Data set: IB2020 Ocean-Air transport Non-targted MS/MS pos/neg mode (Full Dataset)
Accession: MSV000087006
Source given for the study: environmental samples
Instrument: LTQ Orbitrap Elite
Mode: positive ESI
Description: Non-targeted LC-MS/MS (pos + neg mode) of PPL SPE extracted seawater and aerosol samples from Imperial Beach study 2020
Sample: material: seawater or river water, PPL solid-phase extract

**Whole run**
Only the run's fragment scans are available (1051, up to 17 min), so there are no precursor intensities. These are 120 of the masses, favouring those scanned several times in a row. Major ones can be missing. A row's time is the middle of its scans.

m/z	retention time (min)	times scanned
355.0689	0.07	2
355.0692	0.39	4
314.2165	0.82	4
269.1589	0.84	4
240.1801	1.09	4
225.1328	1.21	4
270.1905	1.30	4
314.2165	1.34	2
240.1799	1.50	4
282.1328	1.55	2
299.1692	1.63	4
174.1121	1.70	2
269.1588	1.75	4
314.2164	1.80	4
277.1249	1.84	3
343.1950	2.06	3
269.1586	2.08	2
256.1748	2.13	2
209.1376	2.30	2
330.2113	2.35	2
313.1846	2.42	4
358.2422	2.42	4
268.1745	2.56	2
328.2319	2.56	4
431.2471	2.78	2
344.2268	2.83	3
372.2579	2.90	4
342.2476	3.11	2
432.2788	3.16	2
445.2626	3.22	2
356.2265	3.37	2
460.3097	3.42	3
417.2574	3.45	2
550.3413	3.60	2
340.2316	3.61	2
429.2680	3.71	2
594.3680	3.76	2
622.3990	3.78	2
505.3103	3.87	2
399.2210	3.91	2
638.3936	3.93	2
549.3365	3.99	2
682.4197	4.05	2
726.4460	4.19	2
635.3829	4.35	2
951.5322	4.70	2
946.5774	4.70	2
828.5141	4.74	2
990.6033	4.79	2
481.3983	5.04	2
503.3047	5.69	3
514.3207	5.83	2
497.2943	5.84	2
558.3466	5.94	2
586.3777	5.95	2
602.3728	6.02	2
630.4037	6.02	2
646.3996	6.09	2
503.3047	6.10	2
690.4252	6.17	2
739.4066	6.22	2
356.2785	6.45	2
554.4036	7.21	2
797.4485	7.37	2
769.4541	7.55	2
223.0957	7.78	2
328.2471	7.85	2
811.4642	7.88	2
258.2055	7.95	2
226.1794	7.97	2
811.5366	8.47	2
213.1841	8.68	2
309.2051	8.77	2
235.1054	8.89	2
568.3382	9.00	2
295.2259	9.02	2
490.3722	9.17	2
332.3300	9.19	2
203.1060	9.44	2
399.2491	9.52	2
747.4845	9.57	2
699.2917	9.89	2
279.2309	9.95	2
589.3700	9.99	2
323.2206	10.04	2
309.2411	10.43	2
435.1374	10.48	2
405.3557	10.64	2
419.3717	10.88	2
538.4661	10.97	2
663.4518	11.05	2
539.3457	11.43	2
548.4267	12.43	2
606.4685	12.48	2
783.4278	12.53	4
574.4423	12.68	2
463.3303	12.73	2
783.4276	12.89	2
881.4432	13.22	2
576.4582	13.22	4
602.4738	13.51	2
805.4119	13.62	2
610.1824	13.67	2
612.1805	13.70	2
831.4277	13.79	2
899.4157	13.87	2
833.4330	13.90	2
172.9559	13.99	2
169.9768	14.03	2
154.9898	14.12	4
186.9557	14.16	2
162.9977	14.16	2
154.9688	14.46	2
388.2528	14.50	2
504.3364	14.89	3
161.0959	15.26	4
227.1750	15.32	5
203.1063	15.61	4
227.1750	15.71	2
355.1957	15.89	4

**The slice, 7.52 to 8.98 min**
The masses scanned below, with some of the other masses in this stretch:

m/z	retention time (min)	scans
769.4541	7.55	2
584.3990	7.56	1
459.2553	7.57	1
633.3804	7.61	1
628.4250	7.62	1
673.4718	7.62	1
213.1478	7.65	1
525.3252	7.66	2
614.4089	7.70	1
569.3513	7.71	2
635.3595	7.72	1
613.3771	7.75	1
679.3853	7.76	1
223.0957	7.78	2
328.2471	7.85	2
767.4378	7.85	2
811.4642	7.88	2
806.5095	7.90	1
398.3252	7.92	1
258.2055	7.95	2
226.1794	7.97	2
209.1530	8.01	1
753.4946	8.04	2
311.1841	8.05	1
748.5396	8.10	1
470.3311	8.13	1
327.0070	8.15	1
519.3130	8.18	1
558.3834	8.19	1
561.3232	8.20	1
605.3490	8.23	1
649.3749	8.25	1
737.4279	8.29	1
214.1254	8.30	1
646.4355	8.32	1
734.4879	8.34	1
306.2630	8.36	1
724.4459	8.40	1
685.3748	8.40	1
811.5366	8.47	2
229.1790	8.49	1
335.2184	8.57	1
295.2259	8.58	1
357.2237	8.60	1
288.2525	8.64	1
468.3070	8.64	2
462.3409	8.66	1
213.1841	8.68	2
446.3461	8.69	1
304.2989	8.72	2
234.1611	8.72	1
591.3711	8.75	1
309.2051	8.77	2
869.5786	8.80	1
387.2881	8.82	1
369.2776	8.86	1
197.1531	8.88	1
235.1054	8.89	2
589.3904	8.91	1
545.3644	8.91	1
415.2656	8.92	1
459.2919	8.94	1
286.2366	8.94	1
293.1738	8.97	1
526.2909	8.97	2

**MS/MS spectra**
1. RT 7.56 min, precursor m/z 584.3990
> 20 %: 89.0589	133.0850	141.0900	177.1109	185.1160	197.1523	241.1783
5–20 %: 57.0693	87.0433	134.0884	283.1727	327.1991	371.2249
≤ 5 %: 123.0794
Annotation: Ion C28H58NO11+, likely [M+NH4]+ of C28H54O11; structure open. Estimated probability 0.96.
Peaks: 371.2249 C16H35O9+; 327.1991 C14H31O8+; 283.1727 C12H27O7+; 241.1783 C14H25O3+; 197.1523 C12H21O2+; 185.1160 C10H17O3+; 177.1109 C8H17O4+; 141.0900 C8H13O2+; 133.0850 C6H13O3+; 123.0794 C8H11O+; 89.0589 C4H9O2+; 87.0433 C4H7O2+; 57.0693 C4H9+

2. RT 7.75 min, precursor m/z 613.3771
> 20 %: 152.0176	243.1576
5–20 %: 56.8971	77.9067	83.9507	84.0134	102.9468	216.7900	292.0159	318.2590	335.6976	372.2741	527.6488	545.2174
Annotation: Ion formula probably C29H57O13+. Another ion of the same compound would help confirm this.

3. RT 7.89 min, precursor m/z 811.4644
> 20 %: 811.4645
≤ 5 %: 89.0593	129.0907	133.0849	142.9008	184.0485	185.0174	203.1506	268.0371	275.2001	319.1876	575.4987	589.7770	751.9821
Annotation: Small ions: 133.0849 C6H13O3+, 129.0907 C7H13O2+, 89.0593 C4H9O2+. Often a marker: 133.0849 (polyethylene glycol unit), 89.0593 (polyethylene glycol unit); isomers are possible. No confident formula. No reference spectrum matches.

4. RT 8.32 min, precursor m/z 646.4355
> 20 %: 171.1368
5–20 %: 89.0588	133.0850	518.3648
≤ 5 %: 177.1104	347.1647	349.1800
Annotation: [M+NH4]+ of C30H60O13, probably CCCCCCCC(=O)OCCOCCOCCOCCOCCOCCOCCOCCOCCOCCOCCO. Estimated probability 0.71. Likely class: Fatty Acyls.
Ranked candidates for C30H60O13 [M+NH4]+: CCCCCCCC(=O)OCCOCCOCCOCCOCCOCCOCCOCCOCCOCCOCCO: 71%; CCCCC(CC)C(=O)OCCOCCOCCOCCOCCOCCOCCOCCOCCOCCOCCO: 7%; other: 22%
Peaks: 518.3648 C27H52NO8+; 171.1368 C10H19O2+; 133.0850 C6H13O3+; 89.0588 C4H9O2+

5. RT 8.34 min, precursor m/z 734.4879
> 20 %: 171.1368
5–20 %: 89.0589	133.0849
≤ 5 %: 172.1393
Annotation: [M+NH4]+ of C34H68O15, probably CCCCCCCC(=O)OCCOCCOCCOCCOCCOCCOCCOCCOCCOCCOCCOCCOCCO. Estimated probability 0.73. Likely class: Fatty Acyls.
Ranked candidates for C34H68O15 [M+NH4]+: CCCCCCCC(=O)OCCOCCOCCOCCOCCOCCOCCOCCOCCOCCOCCOCCOCCO: 73%; CCCCC(CC)C(=O)OCCOCCOCCOCCOCCOCCOCCOCCOCCOCCOCCOCCOCCO: 4%; other: 23%
Peaks: 171.1368 C10H19O2+; 133.0849 C6H13O3+; 89.0589 C4H9O2+

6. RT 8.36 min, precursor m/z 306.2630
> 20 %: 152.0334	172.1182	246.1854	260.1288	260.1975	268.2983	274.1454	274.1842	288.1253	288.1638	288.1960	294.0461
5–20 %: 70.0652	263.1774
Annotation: Small ions: 70.0652 C4H8N+. Often a marker: 70.0652 (proline immonium); isomers are possible. No confident formula. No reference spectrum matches.

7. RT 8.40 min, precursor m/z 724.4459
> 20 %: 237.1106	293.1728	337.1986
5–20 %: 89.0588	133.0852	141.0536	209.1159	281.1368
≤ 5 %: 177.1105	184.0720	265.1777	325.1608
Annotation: Small ions: 141.0536 C7H9O3+, 133.0852 C6H13O3+, 89.0588 C4H9O2+. No confident formula. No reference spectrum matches.

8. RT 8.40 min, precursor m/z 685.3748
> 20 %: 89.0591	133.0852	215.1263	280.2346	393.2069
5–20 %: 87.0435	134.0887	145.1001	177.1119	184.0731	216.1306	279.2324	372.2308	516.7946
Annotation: Small ions: 145.1001 C11H13+, 133.0852 C6H13O3+, 89.0591 C4H9O2+, 87.0435 C4H7O2+. Often a marker: 133.0852 (polyethylene glycol unit), 89.0591 (polyethylene glycol unit); isomers are possible. No confident formula. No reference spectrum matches.

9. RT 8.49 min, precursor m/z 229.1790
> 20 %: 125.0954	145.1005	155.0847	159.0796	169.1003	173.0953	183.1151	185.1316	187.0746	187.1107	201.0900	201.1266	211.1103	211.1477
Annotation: Composition C13H25O3+; not identified further. A better scan would help confirm this.

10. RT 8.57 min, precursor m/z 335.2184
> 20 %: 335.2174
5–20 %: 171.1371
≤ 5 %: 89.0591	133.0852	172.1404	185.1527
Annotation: Ion formula probably C18H32NaO4+. A better scan would help confirm this. Estimated probability 0.70.
Peaks: 335.2174 C18H32NaO4+ (precursor); 185.1527 C11H21O2+; 171.1371 C10H19O2+

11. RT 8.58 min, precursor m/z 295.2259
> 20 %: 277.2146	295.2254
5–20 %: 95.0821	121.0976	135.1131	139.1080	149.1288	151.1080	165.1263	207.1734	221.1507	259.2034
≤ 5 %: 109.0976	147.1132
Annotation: Composition C18H31O3+; not identified further. Estimated probability 1.00.
Peaks: 295.2254 C18H31O3+ (precursor); 277.2146 C18H29O2+ (loss of H2O); 259.2034 C18H27O+ (loss of 2 H2O); 207.1734 C14H23O+ (loss of C4H8O2); 165.1263 C11H17O+

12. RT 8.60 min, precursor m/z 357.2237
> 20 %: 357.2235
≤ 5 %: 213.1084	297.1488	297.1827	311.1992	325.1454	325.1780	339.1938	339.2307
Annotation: Ion formula probably C17H34NaO6+. Another ion of the same compound would help confirm this.

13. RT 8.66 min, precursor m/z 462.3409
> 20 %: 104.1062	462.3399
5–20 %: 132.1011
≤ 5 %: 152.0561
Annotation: [M+H]+ of C24H47NO7; a weak lead is LDGCC 14:0, CCCCCCCCCCCCCC(=O)OCC(O)COC(OCC[N+](C)(C)C)C(=O)[O-] or something close to it. Estimated probability 0.63.
Peaks: 462.3399 C24H48NO7+ (precursor); 132.1011 C6H14NO2+; 104.1062 C5H14NO+

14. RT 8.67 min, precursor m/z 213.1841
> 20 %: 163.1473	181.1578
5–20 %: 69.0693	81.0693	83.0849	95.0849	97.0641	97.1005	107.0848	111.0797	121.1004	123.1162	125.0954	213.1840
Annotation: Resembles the [M+H]+ spectrum of FA 14:1 methyl ester (m/z 241.2162); the precursor differs by -C2H4. Likely C13H24O2, observed as [M+H]+. Probably C2H4 fewer (chain two carbons shorter); the site is not known. The scaffold is a hypothesis.
Peaks: 213.1840 C13H25O2+ (precursor); 181.1578 C12H21O+ (loss of CH4O); 163.1473 C12H19+; 125.0954 C8H13O+ (loss of C5H12O); 123.1162 C9H15+ (loss of C4H10O2); 111.0797 C7H11O+; 107.0848 C8H11+; 97.1005 C7H13+; 97.0641 C6H9O+; 95.0849 C7H11+; 83.0849 C6H11+; 81.0693 C6H9+; 69.0693 C5H9+

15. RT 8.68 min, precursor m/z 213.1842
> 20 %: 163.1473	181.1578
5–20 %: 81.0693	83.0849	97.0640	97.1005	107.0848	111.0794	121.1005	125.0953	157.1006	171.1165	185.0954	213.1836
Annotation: Composition C13H25O2+; not identified further. Estimated probability 1.00.
Ranked candidates for C13H26O3 [M+H-H2O]+: methyl 5-hydroxydodecanoate, CCCCCCCC(O)CCCC(=O)OC: 7%; methyl 10-hydroxydodecanoate, CCC(O)CCCCCCCCC(=O)OC: 5%; methyl 4-hydroxydodecanoate, CCCCCCCCC(O)CCC(=O)OC: 3%; other: 85%
Peaks: 213.1836 C13H25O2+ (precursor); 181.1578 C12H21O+ (loss of CH4O); 163.1473 C12H19+; 125.0953 C8H13O+ (loss of C5H12O); 111.0794 C7H11O+; 107.0848 C8H11+; 97.1005 C7H13+; 97.0640 C6H9O+; 83.0849 C6H11+; 81.0693 C6H9+

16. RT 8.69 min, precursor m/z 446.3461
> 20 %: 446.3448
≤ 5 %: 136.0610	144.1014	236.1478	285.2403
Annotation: Composition C24H48NO6+; not identified further. A better scan would help confirm this. Estimated probability 0.92.
Peaks: 446.3448 C24H48NO6+ (precursor); 285.2403 C17H33O3+; 236.1478 C10H22NO5+; 144.1014 C7H14NO2+

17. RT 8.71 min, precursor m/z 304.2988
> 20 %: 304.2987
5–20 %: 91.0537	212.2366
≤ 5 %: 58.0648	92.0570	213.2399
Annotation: Benzododecinium, CCCCCCCCCCCC[N+](C)(C)Cc1ccccc1 or a close isomer (C21H38N, [M]+). Estimated probability 0.93. Likely class: Benzene and substituted derivatives.
Peaks: 304.2987 C21H38N+ (precursor); 212.2366 C14H30N+ (loss of C7H8); 91.0537 C7H7+; 58.0648 C3H8N+

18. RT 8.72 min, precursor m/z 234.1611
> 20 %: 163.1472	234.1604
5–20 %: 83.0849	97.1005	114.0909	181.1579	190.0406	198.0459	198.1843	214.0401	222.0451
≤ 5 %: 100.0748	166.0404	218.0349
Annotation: Ion formula probably C12H25ClNO+.

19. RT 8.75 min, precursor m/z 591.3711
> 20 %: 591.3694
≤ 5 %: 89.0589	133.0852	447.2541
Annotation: Ion C28H56NaO11+, likely [M+Na]+ of C28H56O11; structure open. Another ion of the same compound would help confirm this. Estimated probability 0.78.
Peaks: 591.3694 C28H56NaO11+ (precursor); 447.2541 C20H40NaO9+; 133.0852 C6H13O3+; 89.0589 C4H9O2+

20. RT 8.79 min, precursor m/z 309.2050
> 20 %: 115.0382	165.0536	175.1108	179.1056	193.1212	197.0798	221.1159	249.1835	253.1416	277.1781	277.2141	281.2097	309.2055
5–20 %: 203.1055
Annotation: Composition C18H29O4+; not identified further. Estimated probability 0.93.
Peaks: 309.2055 C18H29O4+ (precursor); 281.2097 C17H29O3+ (loss of CO); 277.1781 C17H25O3+ (loss of CH4O); 253.1416 C14H21O4+ (loss of C4H8); 249.1835 C16H25O2+ (loss of C2H4O2); 221.1159 C13H17O3+ (loss of C5H12O); 197.0798 C10H13O4+; 193.1212 C12H17O2+; 179.1056 C11H15O2+; 175.1108 C12H15O+; 165.0536 C9H9O3+; 115.0382 C5H7O3+

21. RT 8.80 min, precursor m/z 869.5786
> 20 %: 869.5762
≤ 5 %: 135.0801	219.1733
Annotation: Ion formula probably C42H86NaO16+. Another ion of the same compound would help confirm this. Estimated probability 0.72.
Peaks: 869.5762 C42H86NaO16+ (precursor); 219.1733 C15H23O+; 135.0801 C9H11O+

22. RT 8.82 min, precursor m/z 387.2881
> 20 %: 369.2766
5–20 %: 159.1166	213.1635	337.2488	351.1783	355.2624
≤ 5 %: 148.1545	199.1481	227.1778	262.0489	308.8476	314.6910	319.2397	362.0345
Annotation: [M+H-2H2O]+ of C25H42O5; probably Cholic Acid, Methyl Ester, COC(=O)CCC(C)C1CCC2C3C(O)CC4CC(O)CCC4(C)C3CC(O)C12C or a near isomer. A better scan would help confirm this. Estimated probability 0.78.
Ranked candidates for C25H42O5 [M+H-2H2O]+: Cholic Acid, Methyl Ester, COC(=O)CCC(C)C1CCC2C3C(O)CC4CC(O)CCC4(C)C3CC(O)C12C: 33%; other: 67%
Peaks: 369.2766 C25H37O2+ (loss of H2O); 319.2397 C24H31+; 227.1778 C17H23+; 159.1166 C12H15+

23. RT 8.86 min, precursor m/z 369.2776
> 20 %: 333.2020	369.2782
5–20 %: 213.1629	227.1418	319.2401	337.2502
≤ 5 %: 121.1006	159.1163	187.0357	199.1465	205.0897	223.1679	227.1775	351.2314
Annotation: Ion C25H37O2+, likely [M+H-2H2O]+ of C25H40O4; structure open. Much of the strong signal is not assigned to this ion.

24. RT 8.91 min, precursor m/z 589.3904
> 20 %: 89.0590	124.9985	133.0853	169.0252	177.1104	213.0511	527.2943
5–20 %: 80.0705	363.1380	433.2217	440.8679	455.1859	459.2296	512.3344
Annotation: Ion C29H58NaO10+, likely [M+Na]+ of C29H58O10; structure open. Estimated probability 0.75. Likely class: Carboxylic acids and derivatives.
Ranked candidates for C29H58O10 [M+Na]+: CCCCCCCCCCCCCOCCOCCOCCOCCOCCOCCOCCOCC(=O)O: 38%; other: 62%
Peaks: 177.1104 C8H17O4+; 133.0853 C6H13O3+; 89.0590 C4H9O2+

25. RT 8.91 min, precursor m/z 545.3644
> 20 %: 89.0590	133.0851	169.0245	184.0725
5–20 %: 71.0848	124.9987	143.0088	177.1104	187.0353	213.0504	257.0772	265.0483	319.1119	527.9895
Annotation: Small ions: 133.0851 C6H13O3+, 89.0590 C4H9O2+, 71.0848 C5H11+. Often a marker: 133.0851 (polyethylene glycol unit), 89.0590 (polyethylene glycol unit); isomers are possible. No confident formula. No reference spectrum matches.

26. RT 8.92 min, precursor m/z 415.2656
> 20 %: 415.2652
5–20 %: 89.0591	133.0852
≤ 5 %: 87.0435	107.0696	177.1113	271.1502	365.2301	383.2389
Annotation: Ranked ion formulas (unconfirmed): C20H40NaO7+ 0.61. The first would be C20H40O7 as [M+Na]+. Under C20H40NaO7+: assigned product ions: 383.2389 C19H36NaO6+, 271.1502 C12H24NaO5+, 177.1113 C8H17O4+, 133.0852 C6H13O3+, 107.0696 C4H11O3+, 89.0591 C4H9O2+, 87.0435 C4H7O2+. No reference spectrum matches.

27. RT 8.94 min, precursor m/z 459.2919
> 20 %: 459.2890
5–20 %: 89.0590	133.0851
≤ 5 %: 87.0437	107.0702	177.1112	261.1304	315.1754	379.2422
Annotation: Ion C22H44NaO8+, likely [M+Na]+ of C22H44O8; structure open. A better scan would help confirm this. Estimated probability 0.92.
Ranked candidates for C22H44O8 [M+Na]+: CCCCCCCC(=O)OCCOCCOCCOCCOCCOCCOCC: 21%; CCCCC(CC)C(=O)OCCOCCOCCOCCOCCOCCOCC: 6%; other: 73%
Peaks: 459.2890 C22H44NaO8+ (precursor); 315.1754 C14H28NaO6+; 177.1112 C8H17O4+; 133.0851 C6H13O3+; 107.0702 C4H11O3+; 89.0590 C4H9O2+; 87.0437 C4H7O2+

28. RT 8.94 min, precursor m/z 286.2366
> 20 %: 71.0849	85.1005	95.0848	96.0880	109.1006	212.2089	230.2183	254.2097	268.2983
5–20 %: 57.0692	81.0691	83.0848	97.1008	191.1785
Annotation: Losses from the precursor: CH4O to 254.2097. Small ions: 109.1006 C8H13+, 97.1008 C7H13+, 95.0848 C7H11+, 85.1005 C6H13+, 83.0848 C6H11+, 81.0691 C6H9+, 71.0849 C5H11+, 57.0692 C4H9+. No confident formula. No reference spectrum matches.

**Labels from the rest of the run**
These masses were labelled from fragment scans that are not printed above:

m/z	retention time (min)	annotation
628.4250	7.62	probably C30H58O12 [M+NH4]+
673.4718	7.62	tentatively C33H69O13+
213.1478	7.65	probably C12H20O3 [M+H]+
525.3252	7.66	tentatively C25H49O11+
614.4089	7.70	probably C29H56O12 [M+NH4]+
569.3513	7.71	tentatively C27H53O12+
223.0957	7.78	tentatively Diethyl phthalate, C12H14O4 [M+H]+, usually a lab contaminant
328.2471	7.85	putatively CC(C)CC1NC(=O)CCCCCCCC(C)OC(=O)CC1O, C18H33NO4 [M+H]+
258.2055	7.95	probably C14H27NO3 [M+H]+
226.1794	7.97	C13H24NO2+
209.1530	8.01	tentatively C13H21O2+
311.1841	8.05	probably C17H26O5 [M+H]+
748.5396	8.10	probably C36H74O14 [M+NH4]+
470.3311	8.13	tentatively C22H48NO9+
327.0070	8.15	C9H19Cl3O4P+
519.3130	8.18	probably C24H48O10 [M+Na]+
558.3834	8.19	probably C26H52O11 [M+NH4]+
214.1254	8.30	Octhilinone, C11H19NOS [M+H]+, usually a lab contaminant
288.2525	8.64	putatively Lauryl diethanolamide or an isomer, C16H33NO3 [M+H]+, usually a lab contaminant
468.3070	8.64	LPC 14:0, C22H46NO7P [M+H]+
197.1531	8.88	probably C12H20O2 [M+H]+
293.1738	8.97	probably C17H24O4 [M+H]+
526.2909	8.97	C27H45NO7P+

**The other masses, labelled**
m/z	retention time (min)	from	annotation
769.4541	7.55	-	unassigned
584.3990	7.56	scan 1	probably C28H54O11 [M+NH4]+
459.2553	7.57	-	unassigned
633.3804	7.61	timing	probably [M+Na]+ of the molecule that gives 628.4250 (C30H58O12)
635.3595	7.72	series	likely an ethoxylated polymer, in a series with steps of C2H4O
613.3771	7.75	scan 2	tentatively C29H57O13+
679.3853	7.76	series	likely an ethoxylated polymer, in a series with steps of C2H4O
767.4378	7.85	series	likely an ethoxylated polymer, in a series with steps of C2H4O
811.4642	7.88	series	likely an ethoxylated polymer, in a series with steps of C2H4O
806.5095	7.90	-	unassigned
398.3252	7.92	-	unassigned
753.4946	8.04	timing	probably [M+Na]+ of the molecule that gives 748.5396 (C36H74O14)
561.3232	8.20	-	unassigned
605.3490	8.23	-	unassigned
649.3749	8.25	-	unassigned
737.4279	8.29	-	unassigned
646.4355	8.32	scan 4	likely CCCCCCCC(=O)OCCOCCOCCOCCOCCOCCOCCOCCOCCOCCOCCO, C30H60O13 [M+NH4]+, usually a lab contaminant
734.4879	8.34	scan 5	likely CCCCCCCC(=O)OCCOCCOCCOCCOCCOCCOCCOCCOCCOCCOCCOCCOCCO, C34H68O15 [M+NH4]+, usually a lab contaminant
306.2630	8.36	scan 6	unassigned
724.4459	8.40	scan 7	unassigned
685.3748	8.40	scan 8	unassigned
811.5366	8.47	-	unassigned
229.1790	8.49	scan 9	probably C13H25O3+
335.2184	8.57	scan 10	tentatively C18H32NaO4+
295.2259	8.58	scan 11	C18H31O3+
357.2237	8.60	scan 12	tentatively C17H34NaO6+
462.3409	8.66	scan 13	tentatively LDGCC 14:0 or an isomer, C24H47NO7 [M+H]+
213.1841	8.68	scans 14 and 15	probably C13H24O2 [M+H]+
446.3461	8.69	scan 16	probably C24H48NO6+
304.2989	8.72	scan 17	Benzododecinium or an isomer, C21H38N [M]+, usually a lab contaminant
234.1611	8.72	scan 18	tentatively C12H25ClNO+
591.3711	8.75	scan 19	probably C28H56O11 [M+Na]+, in a PEG-type series, so probably a contaminant
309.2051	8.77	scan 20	C18H29O4+
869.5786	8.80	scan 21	tentatively C42H86NaO16+
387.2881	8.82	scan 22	likely Cholic Acid, Methyl Ester or an isomer, C25H42O5 [M+H-2H2O]+
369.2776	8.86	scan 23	probably C25H40O4 [M+H-2H2O]+ (the spectrum may be mixed)
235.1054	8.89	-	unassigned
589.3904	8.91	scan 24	probably C29H58O10 [M+Na]+
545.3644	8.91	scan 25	unassigned
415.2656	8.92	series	likely an ethoxylated polymer, in a series with steps of C2H4O
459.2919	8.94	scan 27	probably C22H44O8 [M+Na]+, in a PEG-type series, so probably a contaminant
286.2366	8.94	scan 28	unassigned

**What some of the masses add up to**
- At 7.62 min, 2 masses probably come from one molecule, C30H58O12: 628.4250 [M+NH4]+ and 633.3804 [M+Na]+.
- At 8.10 min, 2 masses probably come from one molecule, C36H74O14: 748.5396 [M+NH4]+ and 753.4946 [M+Na]+.